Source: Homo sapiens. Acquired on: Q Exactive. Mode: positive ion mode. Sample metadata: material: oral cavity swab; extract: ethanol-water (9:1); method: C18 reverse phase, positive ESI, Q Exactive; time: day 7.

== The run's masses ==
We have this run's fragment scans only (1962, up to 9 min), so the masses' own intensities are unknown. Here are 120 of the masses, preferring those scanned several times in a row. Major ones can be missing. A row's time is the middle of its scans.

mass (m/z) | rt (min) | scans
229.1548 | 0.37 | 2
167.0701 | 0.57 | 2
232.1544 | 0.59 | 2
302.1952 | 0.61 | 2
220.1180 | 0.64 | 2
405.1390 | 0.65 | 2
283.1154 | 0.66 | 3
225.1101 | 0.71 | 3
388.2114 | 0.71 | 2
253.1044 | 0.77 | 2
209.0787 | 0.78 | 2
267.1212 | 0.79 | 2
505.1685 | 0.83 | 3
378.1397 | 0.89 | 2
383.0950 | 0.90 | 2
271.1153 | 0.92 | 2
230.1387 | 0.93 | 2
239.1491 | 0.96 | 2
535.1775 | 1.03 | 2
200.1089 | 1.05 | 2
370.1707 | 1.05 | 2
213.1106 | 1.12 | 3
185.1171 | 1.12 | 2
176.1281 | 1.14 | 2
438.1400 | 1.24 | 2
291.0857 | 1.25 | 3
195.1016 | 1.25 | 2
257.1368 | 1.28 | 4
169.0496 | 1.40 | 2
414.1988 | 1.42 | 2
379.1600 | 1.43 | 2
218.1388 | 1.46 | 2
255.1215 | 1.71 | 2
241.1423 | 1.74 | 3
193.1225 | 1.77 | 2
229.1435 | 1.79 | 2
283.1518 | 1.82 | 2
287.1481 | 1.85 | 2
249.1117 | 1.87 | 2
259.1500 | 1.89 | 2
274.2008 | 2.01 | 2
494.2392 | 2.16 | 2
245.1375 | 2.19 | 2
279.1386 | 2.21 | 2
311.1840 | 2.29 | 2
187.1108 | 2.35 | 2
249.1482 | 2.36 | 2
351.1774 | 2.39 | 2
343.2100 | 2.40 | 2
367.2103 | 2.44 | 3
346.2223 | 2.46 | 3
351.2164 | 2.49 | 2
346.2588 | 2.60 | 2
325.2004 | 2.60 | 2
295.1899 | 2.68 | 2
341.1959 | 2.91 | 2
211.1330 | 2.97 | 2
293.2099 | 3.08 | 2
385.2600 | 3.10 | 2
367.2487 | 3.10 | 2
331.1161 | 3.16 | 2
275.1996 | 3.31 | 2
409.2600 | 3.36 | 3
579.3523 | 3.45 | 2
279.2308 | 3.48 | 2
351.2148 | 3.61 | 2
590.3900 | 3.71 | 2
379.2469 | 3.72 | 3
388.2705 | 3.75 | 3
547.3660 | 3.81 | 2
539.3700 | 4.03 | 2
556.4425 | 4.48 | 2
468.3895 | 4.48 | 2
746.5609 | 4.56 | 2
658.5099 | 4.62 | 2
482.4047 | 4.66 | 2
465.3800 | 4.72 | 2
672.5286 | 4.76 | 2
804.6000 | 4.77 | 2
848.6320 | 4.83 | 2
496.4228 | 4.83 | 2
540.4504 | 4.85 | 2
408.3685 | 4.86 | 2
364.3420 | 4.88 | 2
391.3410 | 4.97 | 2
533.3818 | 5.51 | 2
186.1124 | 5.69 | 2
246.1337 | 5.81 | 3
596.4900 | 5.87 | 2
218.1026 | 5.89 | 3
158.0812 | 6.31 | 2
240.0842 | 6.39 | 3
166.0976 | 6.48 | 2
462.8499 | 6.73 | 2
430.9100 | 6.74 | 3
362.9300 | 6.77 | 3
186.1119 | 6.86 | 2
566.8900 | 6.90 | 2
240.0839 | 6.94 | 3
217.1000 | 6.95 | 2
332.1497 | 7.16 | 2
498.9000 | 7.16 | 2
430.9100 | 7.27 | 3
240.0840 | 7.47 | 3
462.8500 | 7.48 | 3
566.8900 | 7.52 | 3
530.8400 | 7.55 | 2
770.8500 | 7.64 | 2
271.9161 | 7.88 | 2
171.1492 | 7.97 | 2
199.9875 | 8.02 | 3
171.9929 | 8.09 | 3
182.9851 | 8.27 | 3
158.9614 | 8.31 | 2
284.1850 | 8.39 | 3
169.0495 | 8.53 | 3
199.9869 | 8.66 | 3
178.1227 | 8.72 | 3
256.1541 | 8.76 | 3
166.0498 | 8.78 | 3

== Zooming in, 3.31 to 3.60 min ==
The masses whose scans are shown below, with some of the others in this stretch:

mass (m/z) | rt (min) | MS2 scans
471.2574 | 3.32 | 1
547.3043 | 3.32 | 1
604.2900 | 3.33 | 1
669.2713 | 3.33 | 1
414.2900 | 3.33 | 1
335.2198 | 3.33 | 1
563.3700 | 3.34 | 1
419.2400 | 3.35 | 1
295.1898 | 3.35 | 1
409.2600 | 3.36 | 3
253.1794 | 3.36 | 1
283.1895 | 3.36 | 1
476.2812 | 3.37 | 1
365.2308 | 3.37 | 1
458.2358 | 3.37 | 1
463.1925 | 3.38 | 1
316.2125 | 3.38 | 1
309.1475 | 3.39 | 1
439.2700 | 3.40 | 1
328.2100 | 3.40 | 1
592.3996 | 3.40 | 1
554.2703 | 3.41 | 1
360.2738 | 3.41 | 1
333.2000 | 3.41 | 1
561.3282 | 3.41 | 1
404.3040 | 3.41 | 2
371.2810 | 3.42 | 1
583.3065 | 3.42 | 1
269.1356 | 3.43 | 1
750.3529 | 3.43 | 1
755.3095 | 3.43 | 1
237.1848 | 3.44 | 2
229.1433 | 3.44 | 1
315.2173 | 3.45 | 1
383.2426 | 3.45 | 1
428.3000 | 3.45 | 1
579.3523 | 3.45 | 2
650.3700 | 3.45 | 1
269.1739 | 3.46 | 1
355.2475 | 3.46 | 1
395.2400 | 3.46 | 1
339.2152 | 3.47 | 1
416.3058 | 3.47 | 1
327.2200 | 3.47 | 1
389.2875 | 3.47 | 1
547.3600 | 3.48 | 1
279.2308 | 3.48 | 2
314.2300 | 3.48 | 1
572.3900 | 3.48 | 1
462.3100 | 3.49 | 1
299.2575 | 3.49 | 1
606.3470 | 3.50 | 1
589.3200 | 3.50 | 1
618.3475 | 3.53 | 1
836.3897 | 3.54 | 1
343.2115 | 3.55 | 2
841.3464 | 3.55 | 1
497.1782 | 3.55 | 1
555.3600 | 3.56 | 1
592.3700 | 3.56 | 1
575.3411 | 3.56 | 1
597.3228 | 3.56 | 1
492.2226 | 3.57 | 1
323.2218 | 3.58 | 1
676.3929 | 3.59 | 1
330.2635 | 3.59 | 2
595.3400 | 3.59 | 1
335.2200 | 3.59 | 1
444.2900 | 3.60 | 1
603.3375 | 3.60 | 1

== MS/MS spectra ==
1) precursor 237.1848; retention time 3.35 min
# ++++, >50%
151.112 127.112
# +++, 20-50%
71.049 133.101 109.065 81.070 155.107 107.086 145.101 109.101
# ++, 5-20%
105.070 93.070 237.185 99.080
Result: The ion is C15H25O2+.
Peak formulas, by exact mass: m/z 237.185 precursor; m/z 155.107 C9H15O2+; m/z 151.112 C10H15O+; m/z 127.112 C8H15O+; m/z 109.101 C8H13+; m/z 109.065 C7H9O+; m/z 107.086 C8H11+; m/z 105.070 C8H9+; m/z 99.080 C6H11O+; m/z 93.070 C7H9+; m/z 81.070 C6H9+; m/z 71.049 C4H7O+

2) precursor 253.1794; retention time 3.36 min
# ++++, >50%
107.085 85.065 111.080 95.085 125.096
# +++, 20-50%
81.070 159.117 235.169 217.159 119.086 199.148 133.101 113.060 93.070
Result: The ion is C15H25O3+.
Peak formulas, by exact mass: m/z 235.169 C15H23O2+; m/z 217.159 C15H21O+; m/z 199.148 C15H19+; m/z 159.117 C12H15+; m/z 119.086 C9H11+; m/z 113.060 C6H9O2+; m/z 111.080 C7H11O+; m/z 107.085 C8H11+; m/z 95.085 C7H11+; m/z 93.070 C7H9+; m/z 85.065 C5H9O+; m/z 81.070 C6H9+

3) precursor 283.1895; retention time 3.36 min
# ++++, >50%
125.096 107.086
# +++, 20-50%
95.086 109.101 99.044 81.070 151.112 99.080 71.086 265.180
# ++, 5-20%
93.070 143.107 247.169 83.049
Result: The ion is C16H27O4+.
Peak formulas, by exact mass: m/z 265.180 C16H25O3+; m/z 247.169 C16H23O2+; m/z 151.112 C10H15O+; m/z 143.107 C8H15O2+; m/z 109.101 C8H13+; m/z 107.086 C8H11+; m/z 99.080 C6H11O+; m/z 99.044 C5H7O2+; m/z 95.086 C7H11+; m/z 93.070 C7H9+; m/z 83.049 C5H7O+; m/z 81.070 C6H9+; m/z 71.086 C5H11+

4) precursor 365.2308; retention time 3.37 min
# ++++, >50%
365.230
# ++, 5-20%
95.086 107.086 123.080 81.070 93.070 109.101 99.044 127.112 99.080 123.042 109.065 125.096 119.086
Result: Ion formula probably C21H33O5+.
Peak formulas, by exact mass: m/z 365.230 precursor; m/z 127.112 C8H15O+; m/z 119.086 C9H11+; m/z 109.101 C8H13+; m/z 109.065 C7H9O+; m/z 107.086 C8H11+; m/z 99.080 C6H11O+; m/z 99.044 C5H7O2+; m/z 95.086 C7H11+; m/z 93.070 C7H9+; m/z 81.070 C6H9+

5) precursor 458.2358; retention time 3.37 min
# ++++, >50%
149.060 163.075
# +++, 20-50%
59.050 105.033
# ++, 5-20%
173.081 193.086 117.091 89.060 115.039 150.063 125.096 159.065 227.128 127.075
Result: Ion C22H36NO9+, likely [M+NH4]+ of C22H32O9; structure open.
Peak formulas, by exact mass: m/z 227.128 C12H19O4+; m/z 193.086 C11H13O3+; m/z 173.081 C8H13O4+; m/z 163.075 C10H11O2+; m/z 159.065 C7H11O4+; m/z 149.060 C9H9O2+; m/z 127.075 C7H11O2+; m/z 117.091 C6H13O2+; m/z 115.039 C5H7O3+; m/z 105.033 C7H5O+; m/z 89.060 C4H9O2+; m/z 59.050 C3H7O+

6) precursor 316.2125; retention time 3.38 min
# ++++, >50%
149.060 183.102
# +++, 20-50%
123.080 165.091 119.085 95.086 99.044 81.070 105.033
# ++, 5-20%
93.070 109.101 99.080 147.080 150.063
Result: Ion C16H30NO5+, likely [M+NH4]+ of C16H26O5; structure open.
Peak formulas, by exact mass: m/z 183.102 C10H15O3+; m/z 165.091 C10H13O2+; m/z 149.060 C9H9O2+; m/z 147.080 C10H11O+; m/z 119.085 C9H11+; m/z 109.101 C8H13+; m/z 105.033 C7H5O+; m/z 99.080 C6H11O+; m/z 99.044 C5H7O2+; m/z 95.086 C7H11+; m/z 93.070 C7H9+; m/z 81.070 C6H9+

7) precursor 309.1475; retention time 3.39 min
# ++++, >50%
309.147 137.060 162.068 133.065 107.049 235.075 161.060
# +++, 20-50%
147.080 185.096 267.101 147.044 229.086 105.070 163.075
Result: The ion is C20H21O3+.
Peak formulas, by exact mass: m/z 309.147 precursor; m/z 267.101 C17H15O3+; m/z 235.075 C16H11O2+; m/z 229.086 C14H13O3+; m/z 185.096 C13H13O+; m/z 163.075 C10H11O2+; m/z 162.068 C10H10O2+•; m/z 161.060 C10H9O2+; m/z 147.080 C10H11O+; m/z 147.044 C9H7O2+; m/z 137.060 C8H9O2+; m/z 133.065 C9H9O+; m/z 107.049 C7H7O+; m/z 105.070 C8H9+

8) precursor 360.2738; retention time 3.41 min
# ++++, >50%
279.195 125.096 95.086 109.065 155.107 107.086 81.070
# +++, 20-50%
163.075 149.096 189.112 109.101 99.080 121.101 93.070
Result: Ion formula probably C19H38NO5+.
Peak formulas, by exact mass: m/z 279.195 C17H27O3+; m/z 189.112 C9H17O4+; m/z 163.075 C10H11O2+; m/z 155.107 C9H15O2+; m/z 149.096 C10H13O+; m/z 109.101 C8H13+; m/z 109.065 C7H9O+; m/z 107.086 C8H11+; m/z 99.080 C6H11O+; m/z 95.086 C7H11+; m/z 93.070 C7H9+; m/z 81.070 C6H9+

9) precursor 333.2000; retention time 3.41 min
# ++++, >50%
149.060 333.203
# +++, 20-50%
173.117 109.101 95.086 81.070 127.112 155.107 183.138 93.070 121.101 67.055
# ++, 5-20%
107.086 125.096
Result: Tentative formulas, best first: C15H29N2O6+ 0.10. Small ions: 109.101 C8H13+, 107.086 C8H11+, 95.086 C7H11+, 93.070 C7H9+, 81.070 C6H9+, 67.055 C5H7+.

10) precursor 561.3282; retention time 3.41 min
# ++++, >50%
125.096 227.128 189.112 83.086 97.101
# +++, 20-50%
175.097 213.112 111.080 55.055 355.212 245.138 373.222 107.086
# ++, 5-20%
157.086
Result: Ion formula probably C28H49O11+.
Peak formulas, by exact mass: m/z 373.222 C19H33O7+; m/z 355.212 C19H31O6+; m/z 245.138 C12H21O5+; m/z 227.128 C12H19O4+; m/z 213.112 C11H17O4+; m/z 189.112 C9H17O4+; m/z 175.097 C8H15O4+; m/z 157.086 C8H13O3+; m/z 111.080 C7H11O+; m/z 107.086 C8H11+; m/z 97.101 C7H13+; m/z 83.086 C6H11+; m/z 55.055 C4H7+

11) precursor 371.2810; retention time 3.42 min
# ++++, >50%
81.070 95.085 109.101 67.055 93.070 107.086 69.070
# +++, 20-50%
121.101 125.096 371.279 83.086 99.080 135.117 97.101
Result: The ion is C21H39O5+.
Peak formulas, by exact mass: m/z 371.279 precursor; m/z 135.117 C10H15+; m/z 109.101 C8H13+; m/z 107.086 C8H11+; m/z 99.080 C6H11O+; m/z 97.101 C7H13+; m/z 95.085 C7H11+; m/z 93.070 C7H9+; m/z 83.086 C6H11+; m/z 81.070 C6H9+; m/z 69.070 C5H9+; m/z 67.055 C5H7+

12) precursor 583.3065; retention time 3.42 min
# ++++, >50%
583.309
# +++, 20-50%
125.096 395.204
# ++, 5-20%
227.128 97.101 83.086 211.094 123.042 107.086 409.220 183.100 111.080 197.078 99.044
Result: Ion formula probably C28H48NaO11+.
Peak formulas, by exact mass: m/z 583.309 precursor; m/z 227.128 C12H19O4+; m/z 211.094 C9H16NaO4+; m/z 197.078 C8H14NaO4+; m/z 183.100 C8H16NaO3+; m/z 123.042 C5H8NaO2+; m/z 111.080 C7H11O+; m/z 107.086 C8H11+; m/z 99.044 C5H7O2+; m/z 97.101 C7H13+; m/z 83.086 C6H11+

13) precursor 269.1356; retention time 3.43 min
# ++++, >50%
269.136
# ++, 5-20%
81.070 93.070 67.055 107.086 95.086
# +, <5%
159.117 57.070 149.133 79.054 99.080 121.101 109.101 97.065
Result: Ion formula probably C12H22NaO5+. This spectrum alone may not be enough to confirm it.
Peak formulas, by exact mass: m/z 269.136 precursor; m/z 149.133 C11H17+; m/z 109.101 C8H13+; m/z 107.086 C8H11+; m/z 99.080 C6H11O+; m/z 97.065 C6H9O+; m/z 95.086 C7H11+; m/z 93.070 C7H9+; m/z 81.070 C6H9+; m/z 79.054 C6H7+; m/z 67.055 C5H7+; m/z 57.070 C4H9+

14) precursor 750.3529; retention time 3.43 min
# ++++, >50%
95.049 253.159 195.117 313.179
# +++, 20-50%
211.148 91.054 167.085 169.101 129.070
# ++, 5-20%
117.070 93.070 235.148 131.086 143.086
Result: Ion C34H56NO17+, likely [M+NH4]+ of C34H52O17; structure open.
Peak formulas, by exact mass: m/z 313.179 C20H25O3+; m/z 253.159 C18H21O+; m/z 235.148 C18H19+; m/z 211.148 C16H19+; m/z 195.117 C15H15+; m/z 169.101 C13H13+; m/z 167.085 C13H11+; m/z 143.086 C11H11+; m/z 131.086 C10H11+; m/z 129.070 C10H9+; m/z 117.070 C9H9+; m/z 95.049 C6H7O+; m/z 93.070 C7H9+; m/z 91.054 C7H7+

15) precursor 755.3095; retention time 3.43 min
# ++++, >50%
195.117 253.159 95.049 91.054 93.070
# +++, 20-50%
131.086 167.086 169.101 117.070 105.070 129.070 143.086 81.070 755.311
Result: Elutes with scan 14, and together they fit one molecule, C34H52O17, as [M+NH4]+ there and [M+Na]+ here. So this ion is probably C34H52NaO17+.
Peak formulas, by exact mass: m/z 755.311 precursor; m/z 253.159 C18H21O+; m/z 195.117 C15H15+; m/z 169.101 C13H13+; m/z 167.086 C13H11+; m/z 143.086 C11H11+; m/z 131.086 C10H11+; m/z 129.070 C10H9+; m/z 117.070 C9H9+; m/z 105.070 C8H9+; m/z 95.049 C6H7O+; m/z 93.070 C7H9+; m/z 91.054 C7H7+; m/z 81.070 C6H9+

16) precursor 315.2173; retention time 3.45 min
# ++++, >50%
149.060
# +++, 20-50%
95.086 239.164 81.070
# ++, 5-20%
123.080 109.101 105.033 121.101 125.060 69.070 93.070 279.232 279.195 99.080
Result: Ion C17H31O5+, likely [M+H]+ of C17H30O5; structure open. A better scan would help confirm this.
Peak formulas, by exact mass: m/z 279.195 C17H27O3+; m/z 239.164 C14H23O3+; m/z 149.060 C9H9O2+; m/z 125.060 C7H9O2+; m/z 109.101 C8H13+; m/z 105.033 C7H5O+; m/z 99.080 C6H11O+; m/z 95.086 C7H11+; m/z 93.070 C7H9+; m/z 81.070 C6H9+; m/z 69.070 C5H9+

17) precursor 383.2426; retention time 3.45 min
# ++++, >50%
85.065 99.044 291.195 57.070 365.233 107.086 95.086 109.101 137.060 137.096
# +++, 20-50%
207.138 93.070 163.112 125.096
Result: Tentatively the lipid MG 18:4;O2 (C21H34O6, [M+H]+).
Peak formulas, by exact mass: m/z 365.233 C21H33O5+; m/z 291.195 C18H27O3+; m/z 207.138 C13H19O2+; m/z 163.112 C11H15O+; m/z 137.096 C9H13O+; m/z 137.060 C8H9O2+; m/z 109.101 C8H13+; m/z 107.086 C8H11+; m/z 99.044 C5H7O2+; m/z 95.086 C7H11+; m/z 93.070 C7H9+; m/z 85.065 C5H9O+; m/z 57.070 C4H9+

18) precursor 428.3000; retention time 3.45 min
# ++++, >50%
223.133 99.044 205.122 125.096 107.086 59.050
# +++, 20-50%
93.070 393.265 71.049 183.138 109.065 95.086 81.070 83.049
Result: Ion C23H42NO6+, likely [M+NH4]+ of C23H38O6; structure open.
Peak formulas, by exact mass: m/z 393.265 C23H37O5+; m/z 223.133 C13H19O3+; m/z 205.122 C13H17O2+; m/z 183.138 C11H19O2+; m/z 109.065 C7H9O+; m/z 107.086 C8H11+; m/z 99.044 C5H7O2+; m/z 95.086 C7H11+; m/z 93.070 C7H9+; m/z 83.049 C5H7O+; m/z 81.070 C6H9+; m/z 71.049 C4H7O+; m/z 59.050 C3H7O+

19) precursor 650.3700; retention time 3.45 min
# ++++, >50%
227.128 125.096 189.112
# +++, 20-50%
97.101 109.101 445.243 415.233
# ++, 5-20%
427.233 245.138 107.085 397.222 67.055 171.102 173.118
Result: Ion formula probably C31H56NO13+.
Peak formulas, by exact mass: m/z 445.243 C22H37O9+; m/z 427.233 C22H35O8+; m/z 415.233 C21H35O8+; m/z 397.222 C21H33O7+; m/z 245.138 C12H21O5+; m/z 227.128 C12H19O4+; m/z 189.112 C9H17O4+; m/z 173.118 C9H17O3+; m/z 171.102 C9H15O3+; m/z 109.101 C8H13+; m/z 107.085 C8H11+; m/z 97.101 C7H13+; m/z 67.055 C5H7+

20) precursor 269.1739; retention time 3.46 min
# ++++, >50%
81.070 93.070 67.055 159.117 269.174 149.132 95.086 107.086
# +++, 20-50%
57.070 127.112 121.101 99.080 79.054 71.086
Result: The ion is C15H25O4+.
Peak formulas, by exact mass: m/z 269.174 precursor; m/z 159.117 C12H15+; m/z 149.132 C11H17+; m/z 127.112 C8H15O+; m/z 107.086 C8H11+; m/z 99.080 C6H11O+; m/z 95.086 C7H11+; m/z 93.070 C7H9+; m/z 81.070 C6H9+; m/z 79.054 C6H7+; m/z 71.086 C5H11+; m/z 67.055 C5H7+; m/z 57.070 C4H9+

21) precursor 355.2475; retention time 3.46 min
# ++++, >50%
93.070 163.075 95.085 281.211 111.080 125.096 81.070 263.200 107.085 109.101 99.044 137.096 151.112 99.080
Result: Ion formula probably C20H35O5+. A better scan would help confirm this.
Peak formulas, by exact mass: m/z 281.211 C17H29O3+; m/z 263.200 C17H27O2+; m/z 163.075 C10H11O2+; m/z 151.112 C10H15O+; m/z 137.096 C9H13O+; m/z 111.080 C7H11O+; m/z 109.101 C8H13+; m/z 107.085 C8H11+; m/z 99.080 C6H11O+; m/z 99.044 C5H7O2+; m/z 95.085 C7H11+; m/z 93.070 C7H9+; m/z 81.070 C6H9+

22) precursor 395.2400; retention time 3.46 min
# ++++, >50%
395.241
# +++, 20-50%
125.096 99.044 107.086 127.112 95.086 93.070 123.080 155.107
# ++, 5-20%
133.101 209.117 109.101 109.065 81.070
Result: Ion formula probably C22H35O6+.
Peak formulas, by exact mass: m/z 395.241 precursor; m/z 209.117 C12H17O3+; m/z 155.107 C9H15O2+; m/z 127.112 C8H15O+; m/z 109.101 C8H13+; m/z 109.065 C7H9O+; m/z 107.086 C8H11+; m/z 99.044 C5H7O2+; m/z 95.086 C7H11+; m/z 93.070 C7H9+; m/z 81.070 C6H9+
Ranked candidates for C22H34O6 [M+H]+: 0.23 CC1(C)OC2(CCC(C)(C3CCC(C4(C)CCC(=O)O4)O3)O2)C2(C)CCC1O2; 0.77 not listed

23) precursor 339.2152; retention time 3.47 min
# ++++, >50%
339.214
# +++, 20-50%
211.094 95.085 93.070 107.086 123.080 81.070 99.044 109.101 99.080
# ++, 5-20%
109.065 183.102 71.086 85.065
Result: Ion C19H31O5+, likely [M+H]+ of C19H30O5; structure open. A better scan would help confirm this.
Peak formulas, by exact mass: m/z 339.214 precursor; m/z 183.102 C10H15O3+; m/z 109.101 C8H13+; m/z 109.065 C7H9O+; m/z 107.086 C8H11+; m/z 99.080 C6H11O+; m/z 99.044 C5H7O2+; m/z 95.085 C7H11+; m/z 93.070 C7H9+; m/z 85.065 C5H9O+; m/z 81.070 C6H9+; m/z 71.086 C5H11+
Ranked candidates for C19H30O5 [M+H]+: 0.19 idebenone, COC1=C(OC)C(=O)C(CCCCCCCCCCO)=C(C)C1=O; 0.81 not listed

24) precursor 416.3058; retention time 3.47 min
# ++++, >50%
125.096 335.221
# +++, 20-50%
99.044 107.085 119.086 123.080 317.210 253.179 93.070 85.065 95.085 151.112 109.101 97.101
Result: Small ions: 119.086 C9H11+, 109.101 C8H13+, 107.085 C8H11+, 97.101 C7H13+, 95.085 C7H11+, 93.070 C7H9+.

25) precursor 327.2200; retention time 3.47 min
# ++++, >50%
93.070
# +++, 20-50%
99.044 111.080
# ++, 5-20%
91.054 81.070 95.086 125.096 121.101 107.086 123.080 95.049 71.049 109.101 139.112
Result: Small ions: 109.101 C8H13+, 107.086 C8H11+, 95.086 C7H11+, 93.070 C7H9+, 91.054 C7H7+, 81.070 C6H9+. Often a marker: 91.054 (benzyl or tropylium); isomers are possible.

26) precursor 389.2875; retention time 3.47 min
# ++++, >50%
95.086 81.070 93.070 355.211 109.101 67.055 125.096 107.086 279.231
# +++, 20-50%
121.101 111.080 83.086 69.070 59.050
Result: Ion C21H41O6+, likely [M+H]+ of C21H40O6; structure open. A better scan would help confirm this.
Peak formulas, by exact mass: m/z 279.231 C18H31O2+; m/z 111.080 C7H11O+; m/z 109.101 C8H13+; m/z 107.086 C8H11+; m/z 95.086 C7H11+; m/z 93.070 C7H9+; m/z 83.086 C6H11+; m/z 81.070 C6H9+; m/z 69.070 C5H9+; m/z 67.055 C5H7+; m/z 59.050 C3H7O+

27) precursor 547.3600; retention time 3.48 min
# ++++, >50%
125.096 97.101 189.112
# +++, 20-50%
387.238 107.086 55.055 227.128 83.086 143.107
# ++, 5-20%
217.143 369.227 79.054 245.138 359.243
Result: Tentative formulas, best first: C30H52NaO7+ 0.20; C32H51O7+ 0.13. Small ions: 107.086 C8H11+, 97.101 C7H13+, 83.086 C6H11+, 79.054 C6H7+, 55.055 C4H7+.

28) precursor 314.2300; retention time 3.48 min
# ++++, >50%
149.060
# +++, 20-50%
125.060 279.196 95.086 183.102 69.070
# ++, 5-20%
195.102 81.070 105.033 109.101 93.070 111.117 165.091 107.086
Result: Ion C17H32NO4+, likely [M+NH4]+ of C17H28O4; structure open.
Peak formulas, by exact mass: m/z 279.196 C17H27O3+; m/z 183.102 C10H15O3+; m/z 165.091 C10H13O2+; m/z 149.060 C9H9O2+; m/z 125.060 C7H9O2+; m/z 111.117 C8H15+; m/z 109.101 C8H13+; m/z 107.086 C8H11+; m/z 105.033 C7H5O+; m/z 95.086 C7H11+; m/z 93.070 C7H9+; m/z 81.070 C6H9+; m/z 69.070 C5H9+

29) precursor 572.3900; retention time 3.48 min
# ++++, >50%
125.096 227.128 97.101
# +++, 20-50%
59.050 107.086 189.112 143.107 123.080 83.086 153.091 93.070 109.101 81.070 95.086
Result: Tentative formulas, best first: C29H54N3O8+ 0.12. Small ions: 109.101 C8H13+, 107.086 C8H11+, 97.101 C7H13+, 95.086 C7H11+, 93.070 C7H9+, 83.086 C6H11+, 81.070 C6H9+, 59.050 C3H7O+.

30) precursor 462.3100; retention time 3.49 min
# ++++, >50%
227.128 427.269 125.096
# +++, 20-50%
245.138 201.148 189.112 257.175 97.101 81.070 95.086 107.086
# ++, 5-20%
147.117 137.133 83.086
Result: Ion C23H44NO8+, likely [M+NH4]+ of C23H40O8; structure open.
Peak formulas, by exact mass: m/z 427.269 C23H39O7+; m/z 257.175 C14H25O4+; m/z 245.138 C12H21O5+; m/z 227.128 C12H19O4+; m/z 201.148 C11H21O3+; m/z 189.112 C9H17O4+; m/z 147.117 C11H15+; m/z 137.133 C10H17+; m/z 107.086 C8H11+; m/z 97.101 C7H13+; m/z 95.086 C7H11+; m/z 83.086 C6H11+; m/z 81.070 C6H9+

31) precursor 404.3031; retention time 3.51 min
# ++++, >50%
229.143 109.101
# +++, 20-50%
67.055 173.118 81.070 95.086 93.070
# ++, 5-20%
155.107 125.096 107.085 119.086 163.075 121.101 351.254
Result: Ion C21H42NO6+, likely [M+NH4]+ of C21H38O6; structure open.
Peak formulas, by exact mass: m/z 351.254 C21H35O4+; m/z 229.143 C12H21O4+; m/z 173.118 C9H17O3+; m/z 163.075 C10H11O2+; m/z 155.107 C9H15O2+; m/z 119.086 C9H11+; m/z 109.101 C8H13+; m/z 107.085 C8H11+; m/z 95.086 C7H11+; m/z 93.070 C7H9+; m/z 81.070 C6H9+; m/z 67.055 C5H7+

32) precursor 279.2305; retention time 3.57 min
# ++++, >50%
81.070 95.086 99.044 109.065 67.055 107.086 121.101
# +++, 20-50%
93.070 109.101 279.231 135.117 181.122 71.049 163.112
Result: The ion is C18H31O2+.
Peak formulas, by exact mass: m/z 279.231 precursor; m/z 181.122 C11H17O2+; m/z 163.112 C11H15O+; m/z 135.117 C10H15+; m/z 109.101 C8H13+; m/z 109.065 C7H9O+; m/z 107.086 C8H11+; m/z 99.044 C5H7O2+; m/z 95.086 C7H11+; m/z 93.070 C7H9+; m/z 81.070 C6H9+; m/z 71.049 C4H7O+; m/z 67.055 C5H7+

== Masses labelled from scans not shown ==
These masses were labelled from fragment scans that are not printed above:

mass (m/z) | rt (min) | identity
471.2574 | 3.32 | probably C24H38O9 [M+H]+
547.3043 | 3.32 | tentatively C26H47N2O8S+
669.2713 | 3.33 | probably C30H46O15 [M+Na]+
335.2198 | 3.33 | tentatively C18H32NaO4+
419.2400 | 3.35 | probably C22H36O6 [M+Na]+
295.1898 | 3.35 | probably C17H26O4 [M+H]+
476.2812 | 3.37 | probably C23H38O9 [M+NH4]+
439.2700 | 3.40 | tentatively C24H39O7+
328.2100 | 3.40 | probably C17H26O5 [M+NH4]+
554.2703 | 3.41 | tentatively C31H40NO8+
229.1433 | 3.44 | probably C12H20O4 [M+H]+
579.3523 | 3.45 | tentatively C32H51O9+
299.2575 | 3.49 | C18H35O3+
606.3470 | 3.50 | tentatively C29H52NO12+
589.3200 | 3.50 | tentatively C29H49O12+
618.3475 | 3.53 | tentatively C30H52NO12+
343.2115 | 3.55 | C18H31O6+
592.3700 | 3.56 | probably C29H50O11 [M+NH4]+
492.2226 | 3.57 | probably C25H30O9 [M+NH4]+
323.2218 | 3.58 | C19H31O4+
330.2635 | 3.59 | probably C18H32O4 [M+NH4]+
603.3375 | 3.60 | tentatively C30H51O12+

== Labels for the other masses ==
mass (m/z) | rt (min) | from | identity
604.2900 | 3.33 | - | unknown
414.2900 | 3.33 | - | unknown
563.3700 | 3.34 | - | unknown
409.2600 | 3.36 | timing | probably [M+Na]+ of the molecule that gives 404.3040 (C21H38O6)
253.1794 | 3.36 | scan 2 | C15H25O3+
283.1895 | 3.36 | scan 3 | C16H27O4+
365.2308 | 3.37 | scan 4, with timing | probably [M+H-H2O]+ of the molecule that gives 383.2426 (tentatively MG 18:4;O2)
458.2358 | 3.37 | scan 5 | probably C22H32O9 [M+NH4]+
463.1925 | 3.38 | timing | probably [M+Na]+ of the molecule that gives 458.2358 (C22H32O9)
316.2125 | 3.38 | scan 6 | probably C16H26O5 [M+NH4]+
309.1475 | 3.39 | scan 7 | C20H21O3+
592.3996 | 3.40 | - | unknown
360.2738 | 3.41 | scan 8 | tentatively C19H38NO5+
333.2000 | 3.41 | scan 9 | unknown
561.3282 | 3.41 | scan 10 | tentatively C28H49O11+
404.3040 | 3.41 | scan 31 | probably C21H38O6 [M+NH4]+
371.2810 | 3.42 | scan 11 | C21H39O5+
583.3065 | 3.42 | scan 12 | tentatively C28H48NaO11+
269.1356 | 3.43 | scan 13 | tentatively C12H22NaO5+
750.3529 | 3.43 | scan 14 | probably C34H52O17 [M+NH4]+
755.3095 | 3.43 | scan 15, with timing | probably [M+Na]+ of the molecule that gives 750.3529 (C34H52O17)
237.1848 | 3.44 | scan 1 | C15H25O2+
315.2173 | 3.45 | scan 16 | probably C17H30O5 [M+H]+
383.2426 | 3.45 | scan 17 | tentatively MG 18:4;O2, C21H34O6 [M+H]+
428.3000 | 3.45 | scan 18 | probably C23H38O6 [M+NH4]+
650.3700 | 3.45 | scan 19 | tentatively C31H56NO13+
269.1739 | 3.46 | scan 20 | C15H25O4+
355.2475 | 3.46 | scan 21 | tentatively C20H35O5+
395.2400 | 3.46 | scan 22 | tentatively C22H35O6+
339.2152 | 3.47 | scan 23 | probably C19H30O5 [M+H]+
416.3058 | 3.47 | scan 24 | unknown
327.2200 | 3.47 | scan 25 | unknown
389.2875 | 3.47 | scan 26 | probably C21H40O6 [M+H]+
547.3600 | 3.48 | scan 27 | unknown
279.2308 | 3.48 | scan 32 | C18H31O2+
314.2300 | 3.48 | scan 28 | probably C17H28O4 [M+NH4]+
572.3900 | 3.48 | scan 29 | unknown
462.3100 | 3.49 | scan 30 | probably C23H40O8 [M+NH4]+
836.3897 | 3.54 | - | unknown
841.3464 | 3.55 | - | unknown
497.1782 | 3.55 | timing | probably [M+Na]+ of the molecule that gives 492.2226 (C25H30O9)
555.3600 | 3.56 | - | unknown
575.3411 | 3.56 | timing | probably [M+H]+ of the molecule that gives 592.3700 (C29H50O11)
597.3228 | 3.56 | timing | probably [M+Na]+ of the molecule that gives 592.3700 (C29H50O11)
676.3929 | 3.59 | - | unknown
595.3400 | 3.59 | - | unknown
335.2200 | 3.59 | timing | probably [M+Na]+ of the molecule that gives 330.2635 (C18H32O4)
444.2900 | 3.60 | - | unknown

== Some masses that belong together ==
- At 3.37 min, 2 masses probably come from one molecule, C22H32O9: 458.2358 [M+NH4]+ and 463.1925 [M+Na]+.
- At 3.41 min, 2 masses probably come from one molecule, C21H38O6: 404.3040 [M+NH4]+ and 409.2600 [M+Na]+.
- At 3.43 min, 2 masses probably come from one molecule, C34H52O17: 750.3529 [M+NH4]+ and 755.3095 [M+Na]+.
- At 3.45 min, 2 masses probably come from one molecule, tentatively MG 18:4;O2 (C21H34O6): 383.2426 [M+H]+ and 365.2308 [M+H-H2O]+.
- At 3.56 min, 3 masses probably come from one molecule, C29H50O11: 592.3700 [M+NH4]+, 575.3411 [M+H]+ and 597.3228 [M+Na]+.
- At 3.57 min, 2 masses probably come from one molecule, C25H30O9: 492.2226 [M+NH4]+ and 497.1782 [M+Na]+.
- At 3.59 min, 2 masses probably come from one molecule, C18H32O4: 330.2635 [M+NH4]+ and 335.2200 [M+Na]+.